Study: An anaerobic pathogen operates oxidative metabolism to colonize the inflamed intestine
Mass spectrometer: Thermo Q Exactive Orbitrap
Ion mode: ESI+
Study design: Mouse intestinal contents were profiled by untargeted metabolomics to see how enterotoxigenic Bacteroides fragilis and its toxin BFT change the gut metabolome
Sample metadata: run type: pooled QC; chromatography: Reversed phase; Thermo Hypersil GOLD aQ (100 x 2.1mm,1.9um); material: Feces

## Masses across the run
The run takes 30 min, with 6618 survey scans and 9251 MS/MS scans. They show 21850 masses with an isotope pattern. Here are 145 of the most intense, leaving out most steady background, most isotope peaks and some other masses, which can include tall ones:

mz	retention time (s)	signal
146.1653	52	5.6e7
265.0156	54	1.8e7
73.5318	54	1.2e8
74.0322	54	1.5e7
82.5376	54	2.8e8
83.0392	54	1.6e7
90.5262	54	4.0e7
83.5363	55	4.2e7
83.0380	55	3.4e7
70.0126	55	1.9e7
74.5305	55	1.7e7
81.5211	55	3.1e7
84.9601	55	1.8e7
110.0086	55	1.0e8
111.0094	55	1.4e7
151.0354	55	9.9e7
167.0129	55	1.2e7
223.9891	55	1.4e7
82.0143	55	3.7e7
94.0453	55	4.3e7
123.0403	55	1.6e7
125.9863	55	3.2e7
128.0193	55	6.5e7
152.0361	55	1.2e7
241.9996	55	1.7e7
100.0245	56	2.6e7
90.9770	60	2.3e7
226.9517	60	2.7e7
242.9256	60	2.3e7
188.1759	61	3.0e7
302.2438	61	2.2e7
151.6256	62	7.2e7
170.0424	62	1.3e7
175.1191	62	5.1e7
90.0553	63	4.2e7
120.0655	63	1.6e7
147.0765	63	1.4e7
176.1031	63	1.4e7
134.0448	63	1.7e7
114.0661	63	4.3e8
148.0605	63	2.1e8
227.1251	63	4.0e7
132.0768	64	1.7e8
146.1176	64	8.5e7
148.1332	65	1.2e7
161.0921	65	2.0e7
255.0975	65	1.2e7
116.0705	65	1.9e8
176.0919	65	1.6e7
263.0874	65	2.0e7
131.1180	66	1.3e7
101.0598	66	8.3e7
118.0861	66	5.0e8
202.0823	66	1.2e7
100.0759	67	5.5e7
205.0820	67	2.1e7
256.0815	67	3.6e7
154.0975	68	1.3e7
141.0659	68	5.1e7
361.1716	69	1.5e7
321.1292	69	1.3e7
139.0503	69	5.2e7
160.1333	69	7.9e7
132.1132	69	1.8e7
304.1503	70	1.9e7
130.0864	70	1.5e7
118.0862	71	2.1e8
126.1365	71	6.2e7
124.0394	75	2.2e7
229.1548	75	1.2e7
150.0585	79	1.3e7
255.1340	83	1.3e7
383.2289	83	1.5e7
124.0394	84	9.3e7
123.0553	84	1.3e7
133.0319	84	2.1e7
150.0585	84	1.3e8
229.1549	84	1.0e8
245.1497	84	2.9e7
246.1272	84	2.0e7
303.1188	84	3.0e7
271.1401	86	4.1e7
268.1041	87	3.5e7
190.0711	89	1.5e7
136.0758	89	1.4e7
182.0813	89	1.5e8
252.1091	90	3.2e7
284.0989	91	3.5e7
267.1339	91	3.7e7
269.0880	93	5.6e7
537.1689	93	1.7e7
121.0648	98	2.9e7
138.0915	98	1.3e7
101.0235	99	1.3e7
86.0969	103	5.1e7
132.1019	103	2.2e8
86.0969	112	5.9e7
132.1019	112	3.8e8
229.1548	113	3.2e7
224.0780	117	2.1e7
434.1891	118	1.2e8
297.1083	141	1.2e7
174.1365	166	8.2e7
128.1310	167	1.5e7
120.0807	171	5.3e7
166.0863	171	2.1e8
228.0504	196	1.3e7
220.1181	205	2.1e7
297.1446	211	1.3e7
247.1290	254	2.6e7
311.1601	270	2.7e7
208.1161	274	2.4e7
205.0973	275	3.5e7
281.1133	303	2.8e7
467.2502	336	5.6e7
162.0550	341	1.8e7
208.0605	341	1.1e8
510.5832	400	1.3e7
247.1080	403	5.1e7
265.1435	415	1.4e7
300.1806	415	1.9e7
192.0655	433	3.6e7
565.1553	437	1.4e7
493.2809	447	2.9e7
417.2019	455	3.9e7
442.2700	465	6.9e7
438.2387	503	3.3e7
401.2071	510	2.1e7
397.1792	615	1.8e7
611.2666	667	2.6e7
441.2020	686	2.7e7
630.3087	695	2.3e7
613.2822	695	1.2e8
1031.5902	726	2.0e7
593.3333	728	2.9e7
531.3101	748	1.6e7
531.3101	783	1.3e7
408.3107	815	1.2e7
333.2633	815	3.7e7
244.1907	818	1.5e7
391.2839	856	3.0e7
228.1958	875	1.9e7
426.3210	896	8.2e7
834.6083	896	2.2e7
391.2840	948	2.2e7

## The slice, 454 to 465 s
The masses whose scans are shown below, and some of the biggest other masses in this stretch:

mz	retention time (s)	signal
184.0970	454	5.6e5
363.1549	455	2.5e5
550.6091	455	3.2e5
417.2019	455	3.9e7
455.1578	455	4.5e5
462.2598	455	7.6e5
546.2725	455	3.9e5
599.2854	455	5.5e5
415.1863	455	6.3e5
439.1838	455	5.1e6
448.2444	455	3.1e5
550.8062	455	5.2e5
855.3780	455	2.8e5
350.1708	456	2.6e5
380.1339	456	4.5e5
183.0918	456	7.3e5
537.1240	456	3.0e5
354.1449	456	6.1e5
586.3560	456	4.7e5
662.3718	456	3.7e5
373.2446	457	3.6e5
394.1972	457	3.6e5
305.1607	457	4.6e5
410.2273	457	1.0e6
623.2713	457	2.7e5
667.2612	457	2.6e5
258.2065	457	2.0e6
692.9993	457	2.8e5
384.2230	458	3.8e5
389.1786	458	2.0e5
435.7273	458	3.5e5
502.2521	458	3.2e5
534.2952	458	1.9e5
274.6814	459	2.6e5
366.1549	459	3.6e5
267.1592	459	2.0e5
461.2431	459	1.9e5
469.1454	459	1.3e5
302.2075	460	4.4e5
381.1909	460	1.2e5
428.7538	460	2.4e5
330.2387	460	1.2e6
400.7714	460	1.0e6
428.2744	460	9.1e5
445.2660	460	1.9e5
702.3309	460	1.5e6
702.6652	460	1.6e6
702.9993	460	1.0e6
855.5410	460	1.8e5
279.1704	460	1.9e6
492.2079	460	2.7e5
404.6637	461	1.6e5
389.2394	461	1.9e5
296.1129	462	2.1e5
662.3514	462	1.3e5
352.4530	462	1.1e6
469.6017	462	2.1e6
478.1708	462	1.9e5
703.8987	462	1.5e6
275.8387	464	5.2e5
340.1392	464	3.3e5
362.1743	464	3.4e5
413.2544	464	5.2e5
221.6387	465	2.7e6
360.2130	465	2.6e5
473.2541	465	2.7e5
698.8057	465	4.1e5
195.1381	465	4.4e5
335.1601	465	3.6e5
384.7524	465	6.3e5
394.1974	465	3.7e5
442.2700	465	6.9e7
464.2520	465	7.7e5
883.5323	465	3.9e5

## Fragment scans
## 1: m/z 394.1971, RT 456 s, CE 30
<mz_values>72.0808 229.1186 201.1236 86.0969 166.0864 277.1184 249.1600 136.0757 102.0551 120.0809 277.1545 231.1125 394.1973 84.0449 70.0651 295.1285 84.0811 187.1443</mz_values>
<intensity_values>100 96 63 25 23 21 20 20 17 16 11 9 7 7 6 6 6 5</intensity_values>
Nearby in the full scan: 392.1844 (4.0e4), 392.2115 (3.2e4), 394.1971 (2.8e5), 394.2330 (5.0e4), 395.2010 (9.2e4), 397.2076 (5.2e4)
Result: [M+H]+ of C19H27N3O6; a weak lead is Val-Glu-Phe, CC(C)C(N)C(=O)NC(CCC(=O)O)C(=O)NC(Cc1ccccc1)C(=O)O or something close to it. Class: Carboxylic acids and derivatives.
Peaks: 70.0651 C4H8N+; 72.0808 C4H10N+; 84.0449 C4H6NO+; 84.0811 C5H10N+; 86.0969 C5H12N+; 102.0551 C4H8NO2+; 120.0809 C8H10N+; 136.0757 C8H10NO+; 166.0864 C9H12NO2+; 187.1443 C9H19N2O2+; 201.1236 C9H17N2O3+; 229.1186 C10H17N2O4+; 231.1125 C13H15N2O2+; 249.1600 C14H21N2O2+; 277.1184 C14H17N2O4+; 277.1545 C15H21N2O3+; 295.1285 C14H19N2O5+ (C5H9NO lost); 394.1973 C19H28N3O6+ (precursor)

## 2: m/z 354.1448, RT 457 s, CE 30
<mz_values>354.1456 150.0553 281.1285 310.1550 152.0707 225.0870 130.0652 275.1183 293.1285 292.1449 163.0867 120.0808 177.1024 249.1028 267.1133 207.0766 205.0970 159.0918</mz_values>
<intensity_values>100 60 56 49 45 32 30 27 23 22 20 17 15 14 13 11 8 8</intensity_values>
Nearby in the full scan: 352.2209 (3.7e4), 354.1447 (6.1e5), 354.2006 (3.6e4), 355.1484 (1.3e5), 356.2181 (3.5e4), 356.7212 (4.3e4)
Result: C19H20N3O4+; most likely C19H19N3O4 as [M+H]+. No structure assigned.
Peaks: 120.0808 C8H10N+; 130.0652 C9H8N+; 150.0553 C8H8NO2+; 152.0707 C8H10NO2+; 159.0918 C10H11N2+; 163.0867 C9H11N2O+; 177.1024 C10H13N2O+; 205.0970 C11H13N2O2+; 207.0766 C10H11N2O3+; 225.0870 C10H13N2O4+; 249.1028 C16H13N2O+; 267.1133 C16H15N2O2+ (C3H5NO2 lost); 275.1183 C18H15N2O+ (CH5NO3 lost); 281.1285 C17H17N2O2+ (C2H3NO2 lost); 292.1449 C18H18N3O+ (CH2O3 lost); 293.1285 C18H17N2O2+ (CH3NO2 lost); 310.1550 C18H20N3O2+ (CO2 lost); 354.1456 C19H20N3O4+ (precursor)
Chance of each structure for C19H19N3O4 [M+H]+: 0.36 Cc1ncc(CO)c(C2NC(C(=O)O)Cc3c2[nH]c2ccccc32)c1O; 0.09 Cc1ncc(CO)c(C=NC(Cc2c[nH]c3ccccc23)C(=O)O)c1O; 0.03 O=C(O)C1=CC(=CC=NC(Cc2c[nH]c3ccccc23)C(=O)O)CCN1; 0.52 other

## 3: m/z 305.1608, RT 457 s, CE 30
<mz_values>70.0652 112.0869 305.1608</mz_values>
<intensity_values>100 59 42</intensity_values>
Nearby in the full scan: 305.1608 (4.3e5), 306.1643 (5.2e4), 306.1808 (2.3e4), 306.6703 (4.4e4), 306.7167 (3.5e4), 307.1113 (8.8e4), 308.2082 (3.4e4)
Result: Ion formula probably C15H21N4O3+.
Peaks: 70.0652 C4H8N+; 112.0869 C5H10N3+; 305.1608 C15H21N4O3+ (precursor)
Chance of each structure for C15H20N4O3 [M+H]+: 0.13 COc1cc(C=CC(=O)NC2CCCN2C(=N)N)ccc1O (in silico); 0.87 other

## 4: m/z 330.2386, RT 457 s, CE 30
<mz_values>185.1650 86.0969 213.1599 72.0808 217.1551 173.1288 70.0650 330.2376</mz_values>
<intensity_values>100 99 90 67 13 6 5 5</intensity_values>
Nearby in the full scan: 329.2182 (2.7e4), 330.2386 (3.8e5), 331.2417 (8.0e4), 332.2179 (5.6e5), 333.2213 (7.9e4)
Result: [M+H]+ of C16H31N3O4; a weak lead is Val-Val-Ile, CCC(C)C(NC(=O)C(NC(=O)C(N)C(C)C)C(C)C)C(=O)O or something close to it.
Peaks: 70.0650 C4H8N+; 72.0808 C4H10N+; 86.0969 C5H12N+; 173.1288 C8H17N2O2+; 185.1650 C10H21N2O+; 213.1599 C11H21N2O2+; 217.1551 C10H21N2O3+; 330.2376 C16H32N3O4+ (precursor)
Chance of each structure for C16H31N3O4 [M+H]+: 0.21 Val-Val-Ile, CCC(C)C(NC(=O)C(NC(=O)C(N)C(C)C)C(C)C)C(=O)O; 0.13 Val-Ile-Val, CCC(C)C(NC(=O)C(N)C(C)C)C(=O)NC(C(=O)O)C(C)C; 0.66 other

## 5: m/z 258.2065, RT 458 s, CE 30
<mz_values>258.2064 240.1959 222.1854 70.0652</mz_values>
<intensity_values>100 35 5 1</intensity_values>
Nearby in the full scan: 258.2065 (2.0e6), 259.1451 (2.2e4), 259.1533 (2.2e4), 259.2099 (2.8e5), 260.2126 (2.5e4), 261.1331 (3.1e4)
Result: C14H28NO3+; most likely C14H27NO3 as [M+H]+. No structure assigned.
Peaks: 70.0652 C4H8N+; 222.1854 C14H24NO+ (2 H2O lost); 240.1959 C14H26NO2+ (H2O lost); 258.2064 C14H28NO3+ (precursor)
Chance of each structure for C14H27NO3 [M+H]+: 0.21 CC1NC(CCCCCCCC(=O)O)CCC1O; 0.79 other

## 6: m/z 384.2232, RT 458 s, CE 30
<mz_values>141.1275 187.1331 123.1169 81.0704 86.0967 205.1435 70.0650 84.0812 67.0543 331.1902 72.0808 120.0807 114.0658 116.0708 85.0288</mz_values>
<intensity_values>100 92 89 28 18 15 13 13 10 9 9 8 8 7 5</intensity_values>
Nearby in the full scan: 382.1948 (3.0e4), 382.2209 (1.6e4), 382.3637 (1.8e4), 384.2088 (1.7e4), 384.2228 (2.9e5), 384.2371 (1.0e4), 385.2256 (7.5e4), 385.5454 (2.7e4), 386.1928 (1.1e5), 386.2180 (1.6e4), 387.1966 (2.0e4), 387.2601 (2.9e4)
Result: The ion is C16H34NO9+.
Peaks: 67.0543 C5H7+; 81.0704 C6H9+; 85.0288 C4H5O2+; 123.1169 C9H15+; 141.1275 C9H17O+; 187.1331 C10H19O3+; 205.1435 C10H21O4+

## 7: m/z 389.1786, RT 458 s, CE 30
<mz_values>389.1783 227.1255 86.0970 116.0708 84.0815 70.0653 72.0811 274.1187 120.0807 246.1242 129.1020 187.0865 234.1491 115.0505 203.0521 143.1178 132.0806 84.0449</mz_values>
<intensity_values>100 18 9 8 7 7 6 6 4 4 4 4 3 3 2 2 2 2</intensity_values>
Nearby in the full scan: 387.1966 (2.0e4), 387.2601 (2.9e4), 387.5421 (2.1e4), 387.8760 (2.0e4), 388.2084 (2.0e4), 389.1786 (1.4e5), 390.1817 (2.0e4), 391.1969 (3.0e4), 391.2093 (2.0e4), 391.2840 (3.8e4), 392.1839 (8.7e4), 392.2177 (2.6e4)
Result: Neutral losses: C6H10O5 to 227.1255. Small ions: 143.1178 C7H15N2O+, 132.0806 C9H10N+, 129.1020 C6H13N2O+, 120.0807 C8H10N+, 116.0708 C5H10NO2+, 115.0505 C4H7N2O2+, 86.0970 C5H12N+, 84.0449 C4H6NO+, 72.0811 C4H10N+, 70.0653 C4H8N+. Commonly read as 120.0807 (phenylalanine immonium), 86.0970 (leucine or isoleucine immonium), 70.0653 (proline immonium), though other structures fit. Formula: undetermined. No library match.

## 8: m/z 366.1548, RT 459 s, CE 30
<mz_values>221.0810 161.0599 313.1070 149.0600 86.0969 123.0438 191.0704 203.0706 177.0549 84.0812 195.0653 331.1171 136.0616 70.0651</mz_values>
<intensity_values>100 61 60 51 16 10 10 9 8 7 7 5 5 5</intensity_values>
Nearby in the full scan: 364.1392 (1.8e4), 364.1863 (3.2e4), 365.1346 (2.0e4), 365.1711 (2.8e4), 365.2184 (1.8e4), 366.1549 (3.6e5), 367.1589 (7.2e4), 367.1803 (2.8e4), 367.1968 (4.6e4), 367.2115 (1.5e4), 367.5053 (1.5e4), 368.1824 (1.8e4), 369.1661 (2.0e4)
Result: The ion is C18H24NO7+.
Peaks: 123.0438 C7H7O2+; 149.0600 C9H9O2+; 161.0599 C10H9O2+; 177.0549 C10H9O3+; 191.0704 C11H11O3+; 195.0653 C10H11O4+; 203.0706 C12H11O3+; 221.0810 C12H13O4+; 313.1070 C18H17O5+ (2 H2O + NH3 lost); 331.1171 C18H19O6+ (H2O + NH3 lost)

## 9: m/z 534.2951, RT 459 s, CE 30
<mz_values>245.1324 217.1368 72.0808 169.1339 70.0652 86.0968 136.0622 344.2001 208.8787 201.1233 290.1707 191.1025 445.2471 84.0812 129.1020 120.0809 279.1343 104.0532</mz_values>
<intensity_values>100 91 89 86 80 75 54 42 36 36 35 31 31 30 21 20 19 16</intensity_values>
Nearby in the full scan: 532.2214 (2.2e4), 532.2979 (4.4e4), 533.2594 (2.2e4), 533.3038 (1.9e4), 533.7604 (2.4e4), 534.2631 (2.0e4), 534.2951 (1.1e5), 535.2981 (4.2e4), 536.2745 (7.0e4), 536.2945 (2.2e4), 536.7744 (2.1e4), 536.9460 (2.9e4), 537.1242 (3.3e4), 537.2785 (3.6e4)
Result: Small ions: 169.1339 C9H17N2O+, 136.0622 C5H6N5+, 129.1020 C6H13N2O+, 120.0809 C8H10N+, 86.0968 C5H12N+, 84.0812 C5H10N+, 72.0808 C4H10N+, 70.0652 C4H8N+. Commonly read as 136.0622 (protonated adenine), 120.0809 (phenylalanine immonium), 86.0968 (leucine or isoleucine immonium), though other structures fit. Ranked ion formulas (unconfirmed): C23H44N5O7S+, score 0.08. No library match.

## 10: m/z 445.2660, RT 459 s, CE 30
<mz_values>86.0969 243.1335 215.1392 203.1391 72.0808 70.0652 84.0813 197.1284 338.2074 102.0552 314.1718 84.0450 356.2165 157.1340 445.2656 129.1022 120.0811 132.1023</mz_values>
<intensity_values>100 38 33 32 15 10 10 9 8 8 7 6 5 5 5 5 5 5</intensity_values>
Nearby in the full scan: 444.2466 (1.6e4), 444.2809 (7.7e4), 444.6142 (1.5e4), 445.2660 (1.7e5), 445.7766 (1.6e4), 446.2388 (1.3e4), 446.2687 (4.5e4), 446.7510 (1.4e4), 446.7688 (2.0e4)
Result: C20H37N4O7+; most likely C20H36N4O7 as [M+H]+. No structure assigned.
Peaks: 70.0652 C4H8N+; 72.0808 C4H10N+; 84.0450 C4H6NO+; 84.0813 C5H10N+; 86.0969 C5H12N+; 102.0552 C4H8NO2+; 120.0811 C8H10N+; 129.1022 C6H13N2O+; 132.1023 C6H14NO2+; 157.1340 C8H17N2O+; 197.1284 C10H17N2O2+; 203.1391 C9H19N2O3+; 215.1392 C10H19N2O3+; 243.1335 C11H19N2O4+; 314.1718 C14H24N3O5+; 338.2074 C17H28N3O4+; 445.2656 C20H37N4O7+ (precursor)
Chance of each structure for C20H36N4O7 [M+H]+: 0.10 CCC(C)C(NC(=O)C(C)NC(=O)C(CCC(=O)O)NC(=O)C(N)CC(C)C)C(=O)O (in silico); 0.90 other

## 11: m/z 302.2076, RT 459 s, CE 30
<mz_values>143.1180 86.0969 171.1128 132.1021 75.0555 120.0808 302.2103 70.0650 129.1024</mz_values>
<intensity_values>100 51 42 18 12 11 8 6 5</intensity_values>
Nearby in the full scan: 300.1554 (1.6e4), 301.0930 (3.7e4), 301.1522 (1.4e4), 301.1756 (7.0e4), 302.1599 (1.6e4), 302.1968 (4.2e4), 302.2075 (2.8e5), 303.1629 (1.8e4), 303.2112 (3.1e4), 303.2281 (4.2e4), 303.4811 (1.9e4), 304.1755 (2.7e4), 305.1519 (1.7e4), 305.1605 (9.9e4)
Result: C14H28N3O4+; most likely C14H27N3O4 as [M+H]+. No structure assigned.
Peaks: 70.0650 C4H8N+; 75.0555 C2H7N2O+; 86.0969 C5H12N+; 120.0808 C8H10N+; 129.1024 C6H13N2O+; 132.1021 C6H14NO2+; 143.1180 C7H15N2O+; 171.1128 C8H15N2O2+; 302.2103 C14H28N3O4+ (precursor)
Chance of each structure for C14H27N3O4 [M+H]+: 0.17 Gly-Ile-Ile, CCC(C)C(NC(=O)C(NC(=O)CN)C(C)CC)C(=O)O; 0.05 Gly-Leu-Ile, CCC(C)C(NC(=O)C(CC(C)C)NC(=O)CN)C(=O)O; 0.04 Gly-Ile-Leu, CCC(C)C(NC(=O)CN)C(=O)NC(CC(C)C)C(=O)O; 0.74 other

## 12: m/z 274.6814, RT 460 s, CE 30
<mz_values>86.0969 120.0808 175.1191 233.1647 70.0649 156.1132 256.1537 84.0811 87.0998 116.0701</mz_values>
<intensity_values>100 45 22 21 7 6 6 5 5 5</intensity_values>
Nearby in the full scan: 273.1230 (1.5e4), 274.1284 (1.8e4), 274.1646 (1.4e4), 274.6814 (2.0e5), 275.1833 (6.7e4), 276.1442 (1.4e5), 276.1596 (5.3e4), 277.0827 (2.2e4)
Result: Small ions: 70.0649 C4H8N+. Formula: undetermined. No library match.

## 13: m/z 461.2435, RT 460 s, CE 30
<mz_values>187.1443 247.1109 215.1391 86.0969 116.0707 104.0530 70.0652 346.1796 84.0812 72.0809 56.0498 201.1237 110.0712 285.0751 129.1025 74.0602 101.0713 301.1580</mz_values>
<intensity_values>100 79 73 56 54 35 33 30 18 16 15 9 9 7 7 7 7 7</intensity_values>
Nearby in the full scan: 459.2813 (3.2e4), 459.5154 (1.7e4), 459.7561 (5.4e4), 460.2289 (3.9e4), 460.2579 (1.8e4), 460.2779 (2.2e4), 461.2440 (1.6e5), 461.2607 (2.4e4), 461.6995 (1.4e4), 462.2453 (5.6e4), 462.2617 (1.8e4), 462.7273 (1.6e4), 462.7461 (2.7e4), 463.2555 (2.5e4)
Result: C20H37N4O6S+; most likely C20H36N4O6S as [M+H]+. No structure assigned. Class: Carboxylic acids and derivatives.
Peaks: 56.0498 C3H6N+; 70.0652 C4H8N+; 72.0809 C4H10N+; 74.0602 C3H8NO+; 84.0812 C5H10N+; 86.0969 C5H12N+; 101.0713 C4H9N2O+; 104.0530 C4H10NS+; 110.0712 C5H8N3+; 116.0707 C5H10NO2+; 129.1025 C6H13N2O+; 187.1443 C9H19N2O2+; 201.1237 C9H17N2O3+; 215.1391 C10H19N2O3+; 247.1109 C10H19N2O3S+; 301.1580 C14H25N2O3S+; 346.1796 C15H28N3O4S+

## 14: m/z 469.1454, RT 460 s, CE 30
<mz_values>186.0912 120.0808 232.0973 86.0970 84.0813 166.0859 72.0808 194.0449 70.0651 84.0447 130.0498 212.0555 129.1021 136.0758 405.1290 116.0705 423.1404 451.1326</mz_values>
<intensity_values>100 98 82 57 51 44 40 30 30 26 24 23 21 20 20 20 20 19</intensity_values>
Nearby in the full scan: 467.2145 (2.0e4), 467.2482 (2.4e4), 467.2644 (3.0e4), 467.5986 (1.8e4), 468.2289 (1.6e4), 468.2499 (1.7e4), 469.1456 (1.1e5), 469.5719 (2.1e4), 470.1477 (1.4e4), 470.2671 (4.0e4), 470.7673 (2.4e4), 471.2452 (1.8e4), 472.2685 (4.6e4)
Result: C20H25N2O11+ fits the precursor's mass; [M+H]+ of C20H24N2O11. Structure not assigned.
Peaks: 70.0651 C4H8N+; 72.0808 C4H10N+; 84.0447 C4H6NO+; 84.0813 C5H10N+; 86.0970 C5H12N+; 116.0705 C5H10NO2+; 120.0808 C8H10N+; 129.1021 C6H13N2O+; 130.0498 C5H8NO3+; 136.0758 C8H10NO+; 166.0859 C9H12NO2+; 186.0912 C12H12NO+; 194.0449 C9H8NO4+; 212.0555 C9H10NO5+; 232.0973 C13H14NO3+; 405.1290 C19H21N2O8+ (CH2O2 + H2O lost); 423.1404 C19H23N2O9+ (CH2O2 lost)

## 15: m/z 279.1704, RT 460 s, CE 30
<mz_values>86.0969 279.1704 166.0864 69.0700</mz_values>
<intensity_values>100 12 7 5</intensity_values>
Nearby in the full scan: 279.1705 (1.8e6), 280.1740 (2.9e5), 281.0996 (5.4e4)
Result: Likely H-Ile-Phe, CCC(C)C(N)C(=O)NC(Cc1ccccc1)C(=O)O or a close isomer (C15H22N2O3, [M+H]+). Class: Carboxylic acids and derivatives.
Peaks: 69.0700 C5H9+; 86.0969 C5H12N+; 166.0864 C9H12NO2+; 279.1704 C15H23N2O3+ (precursor)

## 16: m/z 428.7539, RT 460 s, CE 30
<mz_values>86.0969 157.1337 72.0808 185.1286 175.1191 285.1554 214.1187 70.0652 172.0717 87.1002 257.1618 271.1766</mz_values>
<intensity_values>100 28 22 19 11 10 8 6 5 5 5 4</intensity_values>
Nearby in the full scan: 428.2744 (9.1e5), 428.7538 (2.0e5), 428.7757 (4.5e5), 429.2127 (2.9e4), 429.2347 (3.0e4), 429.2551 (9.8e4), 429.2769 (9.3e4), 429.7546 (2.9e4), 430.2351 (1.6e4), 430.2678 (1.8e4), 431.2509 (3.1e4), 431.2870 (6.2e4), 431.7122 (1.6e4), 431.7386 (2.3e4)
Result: Small ions: 172.0717 C6H10N3O3+, 157.1337 C8H17N2O+, 86.0969 C5H12N+, 72.0808 C4H10N+, 70.0652 C4H8N+. Commonly read as 86.0969 (leucine or isoleucine immonium), though other structures fit. Formula: undetermined. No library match. The spectrum may be mixed.

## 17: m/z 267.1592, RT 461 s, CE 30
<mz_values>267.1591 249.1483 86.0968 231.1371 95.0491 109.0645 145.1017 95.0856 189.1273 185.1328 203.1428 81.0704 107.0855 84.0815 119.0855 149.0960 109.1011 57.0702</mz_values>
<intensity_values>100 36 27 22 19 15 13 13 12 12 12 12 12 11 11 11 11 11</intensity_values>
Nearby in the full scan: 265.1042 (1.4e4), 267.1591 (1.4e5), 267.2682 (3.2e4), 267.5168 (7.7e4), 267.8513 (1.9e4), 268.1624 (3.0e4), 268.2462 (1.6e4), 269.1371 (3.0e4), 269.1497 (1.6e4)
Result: Neutral losses: H2O to 249.1483, 2 H2O to 231.1371, CH2O2 + H2O to 203.1428. Small ions: 149.0960 C10H13O+, 145.1017 C11H13+, 119.0855 C9H11+, 109.1011 C8H13+, 109.0645 C7H9O+, 107.0855 C8H11+, 95.0856 C7H11+, 95.0491 C6H7O+, 86.0968 C5H12N+, 81.0704 C6H9+, 57.0702 C4H9+. Commonly read as 86.0968 (leucine or isoleucine immonium), though other structures fit. Formula: undetermined. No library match.

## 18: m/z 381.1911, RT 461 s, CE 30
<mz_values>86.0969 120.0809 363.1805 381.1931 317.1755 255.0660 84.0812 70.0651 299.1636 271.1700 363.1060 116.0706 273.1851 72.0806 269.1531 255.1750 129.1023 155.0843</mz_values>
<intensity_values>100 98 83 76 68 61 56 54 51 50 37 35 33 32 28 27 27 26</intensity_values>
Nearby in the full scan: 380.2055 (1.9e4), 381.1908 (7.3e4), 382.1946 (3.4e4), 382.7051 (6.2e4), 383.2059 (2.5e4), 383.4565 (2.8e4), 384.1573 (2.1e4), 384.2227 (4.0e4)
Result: Neutral losses: H2O to 363.1805, CH2O2 + H2O to 317.1755. Small ions: 129.1023 C6H13N2O+, 120.0809 C8H10N+, 116.0706 C5H10NO2+, 86.0969 C5H12N+, 84.0812 C5H10N+, 72.0806 C4H10N+, 70.0651 C4H8N+. Commonly read as 120.0809 (phenylalanine immonium), 86.0969 (leucine or isoleucine immonium), 84.0812 (lysine or pipecolate immonium), though other structures fit. Formula: undetermined. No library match.

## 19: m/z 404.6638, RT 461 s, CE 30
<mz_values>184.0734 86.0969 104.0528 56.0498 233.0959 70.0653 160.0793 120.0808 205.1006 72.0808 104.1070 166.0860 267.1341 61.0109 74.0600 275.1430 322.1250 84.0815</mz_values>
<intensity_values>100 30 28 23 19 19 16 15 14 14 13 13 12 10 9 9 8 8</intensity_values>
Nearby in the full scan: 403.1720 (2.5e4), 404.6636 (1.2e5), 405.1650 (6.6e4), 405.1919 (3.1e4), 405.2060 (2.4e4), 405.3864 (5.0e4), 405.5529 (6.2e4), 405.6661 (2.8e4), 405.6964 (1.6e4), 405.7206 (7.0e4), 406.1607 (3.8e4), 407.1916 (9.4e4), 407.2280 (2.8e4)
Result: Small ions: 120.0808 C8H10N+, 104.1070 C5H14NO+, 86.0969 C5H12N+, 74.0600 C3H8NO+, 72.0808 C4H10N+, 70.0653 C4H8N+, 56.0498 C3H6N+. Commonly read as 120.0808 (phenylalanine immonium), 70.0653 (proline immonium), though other structures fit. Formula: undetermined. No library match.

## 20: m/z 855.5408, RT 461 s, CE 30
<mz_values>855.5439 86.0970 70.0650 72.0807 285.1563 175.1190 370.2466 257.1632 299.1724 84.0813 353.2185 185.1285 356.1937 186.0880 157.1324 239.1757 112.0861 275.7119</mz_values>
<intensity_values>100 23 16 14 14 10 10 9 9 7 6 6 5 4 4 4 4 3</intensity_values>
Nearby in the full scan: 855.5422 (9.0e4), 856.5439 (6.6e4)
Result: Small ions: 86.0970 C5H12N+, 84.0813 C5H10N+, 72.0807 C4H10N+, 70.0650 C4H8N+. Commonly read as 86.0970 (leucine or isoleucine immonium), 84.0813 (lysine or pipecolate immonium), 70.0650 (proline immonium), though other structures fit. Formula: undetermined. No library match.

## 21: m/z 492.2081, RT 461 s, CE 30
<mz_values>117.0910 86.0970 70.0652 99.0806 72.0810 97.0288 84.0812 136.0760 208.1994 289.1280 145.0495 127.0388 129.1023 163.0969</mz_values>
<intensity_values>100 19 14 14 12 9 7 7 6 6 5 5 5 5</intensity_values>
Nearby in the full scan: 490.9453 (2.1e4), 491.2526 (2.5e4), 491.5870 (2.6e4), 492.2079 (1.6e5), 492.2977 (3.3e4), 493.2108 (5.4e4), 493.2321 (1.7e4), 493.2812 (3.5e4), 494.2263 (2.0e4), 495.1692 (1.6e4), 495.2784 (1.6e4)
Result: The ion is best explained as C21H34NO12+.
Peaks: 97.0288 C5H5O2+; 99.0806 C6H11O+; 117.0910 C6H13O2+; 127.0388 C6H7O3+; 145.0495 C6H9O4+; 163.0969 C7H15O4+; 289.1280 C13H21O7+

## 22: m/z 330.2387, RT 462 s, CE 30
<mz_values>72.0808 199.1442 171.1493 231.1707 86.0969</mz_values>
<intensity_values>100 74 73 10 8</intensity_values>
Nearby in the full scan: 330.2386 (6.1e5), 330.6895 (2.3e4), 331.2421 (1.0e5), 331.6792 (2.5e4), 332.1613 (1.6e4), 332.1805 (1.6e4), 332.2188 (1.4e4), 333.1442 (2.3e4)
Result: C16H32N3O4+; most likely C16H31N3O4 as [M+H]+. No structure assigned.
Peaks: 72.0808 C4H10N+; 86.0969 C5H12N+; 171.1493 C9H19N2O+; 199.1442 C10H19N2O2+; 231.1707 C11H23N2O3+ (C5H9NO lost)
Chance of each structure for C16H31N3O4 [M+H]+: 0.29 Val-Val-Leu, CC(C)CC(NC(=O)C(NC(=O)C(N)C(C)C)C(C)C)C(=O)O; 0.18 Val-Val-Ile, CCC(C)C(NC(=O)C(NC(=O)C(N)C(C)C)C(C)C)C(=O)O; 0.53 other

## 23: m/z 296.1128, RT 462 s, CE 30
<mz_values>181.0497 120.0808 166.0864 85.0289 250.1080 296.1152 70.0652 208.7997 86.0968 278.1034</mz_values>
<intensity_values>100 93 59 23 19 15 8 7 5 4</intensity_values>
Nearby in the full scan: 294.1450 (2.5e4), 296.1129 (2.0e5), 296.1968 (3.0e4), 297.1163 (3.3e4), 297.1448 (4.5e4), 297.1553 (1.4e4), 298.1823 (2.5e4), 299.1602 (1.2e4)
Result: C14H18NO6+; most likely C14H17NO6 as [M+H]+. No structure assigned.
Peaks: 70.0652 C4H8N+; 85.0289 C4H5O2+; 86.0968 C5H12N+; 120.0808 C8H10N+; 166.0864 C9H12NO2+; 181.0497 C9H9O4+; 250.1080 C13H16NO4+ (CH2O2 lost); 278.1034 C14H16NO5+ (H2O lost); 296.1152 C14H18NO6+ (precursor)
Chance of each structure for C14H17NO6 [M+H]+: 0.20 O=C(CCC(O)C(=O)O)NC(Cc1ccccc1)C(=O)O (in silico); 0.03 2-[[(1R)-1-carboxy-2-phenylethyl]amino]pentanedioic acid, O=C(O)CCC(NC(Cc1ccccc1)C(=O)O)C(=O)O; 0.77 other

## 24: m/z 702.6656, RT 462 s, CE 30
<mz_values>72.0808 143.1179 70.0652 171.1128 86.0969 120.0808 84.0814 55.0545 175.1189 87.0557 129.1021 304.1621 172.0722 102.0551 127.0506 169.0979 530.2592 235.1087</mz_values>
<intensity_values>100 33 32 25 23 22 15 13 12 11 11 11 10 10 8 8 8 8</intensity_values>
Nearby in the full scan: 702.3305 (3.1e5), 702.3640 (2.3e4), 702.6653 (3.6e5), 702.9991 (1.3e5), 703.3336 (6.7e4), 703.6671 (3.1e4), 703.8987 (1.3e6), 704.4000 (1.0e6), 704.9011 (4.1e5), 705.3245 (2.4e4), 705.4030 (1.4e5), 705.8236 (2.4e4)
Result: Small ions: 172.0722 C6H10N3O3+, 171.1128 C8H15N2O2+, 143.1179 C7H15N2O+, 129.1021 C6H13N2O+, 127.0506 C5H7N2O2+, 120.0808 C8H10N+, 102.0551 C4H8NO2+, 87.0557 C3H7N2O+, 86.0969 C5H12N+, 72.0808 C4H10N+, 70.0652 C4H8N+, 55.0545 C4H7+. Commonly read as 120.0808 (phenylalanine immonium), 86.0969 (leucine or isoleucine immonium), 70.0652 (proline immonium), though other structures fit. Formula: undetermined. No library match. The spectrum may be mixed.

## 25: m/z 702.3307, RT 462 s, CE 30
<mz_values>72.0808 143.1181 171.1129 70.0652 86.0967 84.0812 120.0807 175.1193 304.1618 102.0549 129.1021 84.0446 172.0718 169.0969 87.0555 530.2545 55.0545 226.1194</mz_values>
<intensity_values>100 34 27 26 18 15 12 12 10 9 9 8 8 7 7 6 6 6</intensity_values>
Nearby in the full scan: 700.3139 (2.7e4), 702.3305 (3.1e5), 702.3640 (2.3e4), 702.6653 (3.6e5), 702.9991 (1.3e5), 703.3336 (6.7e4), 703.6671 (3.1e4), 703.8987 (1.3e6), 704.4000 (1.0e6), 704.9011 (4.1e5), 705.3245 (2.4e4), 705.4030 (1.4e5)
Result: Small ions: 172.0718 C6H10N3O3+, 171.1129 C8H15N2O2+, 169.0969 C8H13N2O2+, 143.1181 C7H15N2O+, 129.1021 C6H13N2O+, 120.0807 C8H10N+, 102.0549 C4H8NO2+, 87.0555 C3H7N2O+, 86.0967 C5H12N+, 84.0812 C5H10N+, 84.0446 C4H6NO+, 72.0808 C4H10N+, 70.0652 C4H8N+, 55.0545 C4H7+. Commonly read as 86.0967 (leucine or isoleucine immonium), 70.0652 (proline immonium), though other structures fit. Formula: undetermined. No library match. The spectrum may be mixed.

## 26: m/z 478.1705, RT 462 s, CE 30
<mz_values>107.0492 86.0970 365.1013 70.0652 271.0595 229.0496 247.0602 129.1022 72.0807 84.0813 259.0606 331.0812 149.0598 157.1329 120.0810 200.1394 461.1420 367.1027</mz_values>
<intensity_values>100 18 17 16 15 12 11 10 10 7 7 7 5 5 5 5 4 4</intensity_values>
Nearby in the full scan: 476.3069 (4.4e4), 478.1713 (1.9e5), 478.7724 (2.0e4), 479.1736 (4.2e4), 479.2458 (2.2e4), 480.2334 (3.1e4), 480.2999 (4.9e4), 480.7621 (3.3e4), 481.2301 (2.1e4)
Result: C23H28NO10+; most likely C23H24O10 as [M+NH4]+. No structure assigned.
Peaks: 107.0492 C7H7O+; 149.0598 C9H9O2+; 229.0496 C13H9O4+; 247.0602 C13H11O5+; 259.0606 C14H11O5+; 271.0595 C15H11O5+; 331.0812 C17H15O7+; 365.1013 C21H17O6+; 367.1027 C17H19O9+

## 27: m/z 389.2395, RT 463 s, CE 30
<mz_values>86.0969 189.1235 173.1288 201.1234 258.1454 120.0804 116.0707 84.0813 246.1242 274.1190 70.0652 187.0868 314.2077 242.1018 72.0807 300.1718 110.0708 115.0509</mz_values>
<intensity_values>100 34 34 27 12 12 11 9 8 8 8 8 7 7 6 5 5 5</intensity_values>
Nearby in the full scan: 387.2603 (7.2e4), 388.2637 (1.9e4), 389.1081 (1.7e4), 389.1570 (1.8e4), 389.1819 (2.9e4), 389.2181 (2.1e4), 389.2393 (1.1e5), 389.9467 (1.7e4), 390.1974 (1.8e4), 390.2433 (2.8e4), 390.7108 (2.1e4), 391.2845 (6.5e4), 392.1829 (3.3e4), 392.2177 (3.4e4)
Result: C17H33N4O6+; most likely C17H32N4O6 as [M+H]+. No structure assigned.
Peaks: 70.0652 C4H8N+; 72.0807 C4H10N+; 84.0813 C5H10N+; 86.0969 C5H12N+; 110.0708 C5H8N3+; 115.0509 C4H7N2O2+; 116.0707 C5H10NO2+; 120.0804 C8H10N+; 173.1288 C8H17N2O2+; 187.0868 C11H11N2O+; 189.1235 C8H17N2O3+; 201.1234 C9H17N2O3+; 242.1018 C11H16NO5+; 258.1454 C11H20N3O4+; 300.1718 C17H22N3O2+; 314.2077 C15H28N3O4+ (C2H5NO2 lost)

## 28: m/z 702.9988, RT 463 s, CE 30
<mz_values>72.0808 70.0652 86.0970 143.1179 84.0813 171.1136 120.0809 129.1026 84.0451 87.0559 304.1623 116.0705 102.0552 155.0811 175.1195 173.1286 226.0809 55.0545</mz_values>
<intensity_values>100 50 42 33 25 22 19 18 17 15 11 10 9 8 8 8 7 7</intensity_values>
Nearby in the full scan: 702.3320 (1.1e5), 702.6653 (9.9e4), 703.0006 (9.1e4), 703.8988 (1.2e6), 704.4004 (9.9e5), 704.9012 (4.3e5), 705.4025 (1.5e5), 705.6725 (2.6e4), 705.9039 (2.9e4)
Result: Small ions: 173.1286 C8H17N2O2+, 143.1179 C7H15N2O+, 129.1026 C6H13N2O+, 120.0809 C8H10N+, 116.0705 C5H10NO2+, 102.0552 C4H8NO2+, 86.0970 C5H12N+, 84.0813 C5H10N+, 72.0808 C4H10N+, 70.0652 C4H8N+, 55.0545 C4H7+. Commonly read as 120.0809 (phenylalanine immonium), 86.0970 (leucine or isoleucine immonium), 84.0813 (lysine or pipecolate immonium), though other structures fit. Formula: undetermined. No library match. The spectrum may be mixed.

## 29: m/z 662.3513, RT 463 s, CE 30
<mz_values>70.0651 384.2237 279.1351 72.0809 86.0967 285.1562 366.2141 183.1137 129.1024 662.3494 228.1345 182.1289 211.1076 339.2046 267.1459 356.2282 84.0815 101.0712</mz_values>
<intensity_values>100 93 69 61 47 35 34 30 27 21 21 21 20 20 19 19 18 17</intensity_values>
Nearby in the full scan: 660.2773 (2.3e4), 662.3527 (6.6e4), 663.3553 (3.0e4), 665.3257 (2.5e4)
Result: C31H48N7O9+; most likely C31H47N7O9 as [M+H]+. No structure assigned.
Peaks: 70.0651 C4H8N+; 72.0809 C4H10N+; 84.0815 C5H10N+; 86.0967 C5H12N+; 101.0712 C4H9N2O+; 129.1024 C6H13N2O+; 182.1289 C9H16N3O+; 183.1137 C9H15N2O2+; 211.1076 C10H15N2O3+; 228.1345 C10H18N3O3+; 267.1459 C12H19N4O3+; 285.1562 C12H21N4O4+; 356.2282 C15H34NO8+; 366.2141 C17H28N5O4+; 662.3494 C31H48N7O9+ (precursor)
Chance of each structure for C31H47N7O9 [M+H]+: 0.19 CC(C)C(NC(=O)C(N)CCC(N)=O)C(=O)NCC(=O)NC(C(=O)N1CCCC1C(=O)NC(Cc1ccc(O)cc1)C(=O)O)C(C)C (in silico); 0.81 other

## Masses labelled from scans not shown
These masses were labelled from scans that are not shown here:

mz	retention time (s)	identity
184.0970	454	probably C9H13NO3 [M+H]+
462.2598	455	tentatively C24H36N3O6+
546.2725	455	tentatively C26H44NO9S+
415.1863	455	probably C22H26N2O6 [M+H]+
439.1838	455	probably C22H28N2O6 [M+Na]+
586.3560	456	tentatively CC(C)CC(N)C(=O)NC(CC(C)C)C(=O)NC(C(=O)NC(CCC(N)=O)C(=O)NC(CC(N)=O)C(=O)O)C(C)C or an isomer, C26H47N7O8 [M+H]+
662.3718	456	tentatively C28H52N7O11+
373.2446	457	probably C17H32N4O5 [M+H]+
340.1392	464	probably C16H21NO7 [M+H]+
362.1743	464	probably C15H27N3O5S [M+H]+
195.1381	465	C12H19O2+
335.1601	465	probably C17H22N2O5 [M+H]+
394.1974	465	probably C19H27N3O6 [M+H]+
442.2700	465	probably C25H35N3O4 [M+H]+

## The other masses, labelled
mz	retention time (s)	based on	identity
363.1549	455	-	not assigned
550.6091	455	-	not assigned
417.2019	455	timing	probably [M+H]+ of the molecule that gives 439.1838 (C22H28N2O6)
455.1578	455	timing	probably [M+K]+ of the molecule that gives 439.1838 (C22H28N2O6)
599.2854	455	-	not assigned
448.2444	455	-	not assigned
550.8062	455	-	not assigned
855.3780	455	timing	probably [2M+Na]+ of the molecule that gives 439.1838 (C22H28N2O6)
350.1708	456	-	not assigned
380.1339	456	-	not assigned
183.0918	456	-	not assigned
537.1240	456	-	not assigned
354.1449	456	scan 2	probably C19H19N3O4 [M+H]+
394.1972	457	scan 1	tentatively Val-Glu-Phe or an isomer, C19H27N3O6 [M+H]+
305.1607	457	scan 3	tentatively C15H21N4O3+
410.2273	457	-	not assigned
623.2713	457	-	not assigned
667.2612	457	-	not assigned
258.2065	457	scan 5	probably C14H27NO3 [M+H]+
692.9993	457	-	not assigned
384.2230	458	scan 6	C16H34NO9+
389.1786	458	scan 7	not assigned
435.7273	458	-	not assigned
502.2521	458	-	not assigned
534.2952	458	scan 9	not assigned
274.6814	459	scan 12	not assigned
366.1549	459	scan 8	C18H24NO7+
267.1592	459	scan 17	not assigned
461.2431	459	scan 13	probably C20H36N4O6S [M+H]+
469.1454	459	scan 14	probably C20H24N2O11 [M+H]+
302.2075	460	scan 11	probably C14H27N3O4 [M+H]+
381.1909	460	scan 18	not assigned
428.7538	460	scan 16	not assigned
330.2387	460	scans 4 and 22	tentatively Val-Val-Ile or an isomer, C16H31N3O4 [M+H]+
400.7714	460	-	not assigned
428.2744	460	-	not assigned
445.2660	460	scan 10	probably C20H36N4O7 [M+H]+
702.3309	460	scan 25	not assigned
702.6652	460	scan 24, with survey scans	probably an isotope peak of 702.3309
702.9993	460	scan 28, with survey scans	probably an isotope peak of 702.3309
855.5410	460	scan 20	not assigned
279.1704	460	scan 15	likely H-Ile-Phe or an isomer, C15H22N2O3 [M+H]+
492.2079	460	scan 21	C21H34NO12+
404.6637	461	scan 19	not assigned
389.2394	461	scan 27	probably C17H32N4O6 [M+H]+
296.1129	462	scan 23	probably C14H17NO6 [M+H]+
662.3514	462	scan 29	probably C31H47N7O9 [M+H]+
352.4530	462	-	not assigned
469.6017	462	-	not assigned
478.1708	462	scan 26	probably C23H24O10 [M+NH4]+
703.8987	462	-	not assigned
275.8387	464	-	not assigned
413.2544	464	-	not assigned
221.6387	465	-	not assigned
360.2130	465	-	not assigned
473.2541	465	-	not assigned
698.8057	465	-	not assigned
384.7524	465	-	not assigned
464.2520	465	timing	probably [M+Na]+ of the molecule that gives 442.2700 (C25H35N3O4)
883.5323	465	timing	probably [2M+H]+ of the molecule that gives 442.2700 (C25H35N3O4)

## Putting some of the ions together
- At 455 s, 4 masses probably come from one molecule, C22H28N2O6: 439.1838 [M+Na]+, 417.2019 [M+H]+, 455.1578 [M+K]+ and 855.3780 [2M+Na]+.
- At 465 s, 3 masses probably come from one molecule, C25H35N3O4: 442.2700 [M+H]+, 464.2520 [M+Na]+ and 883.5323 [2M+H]+.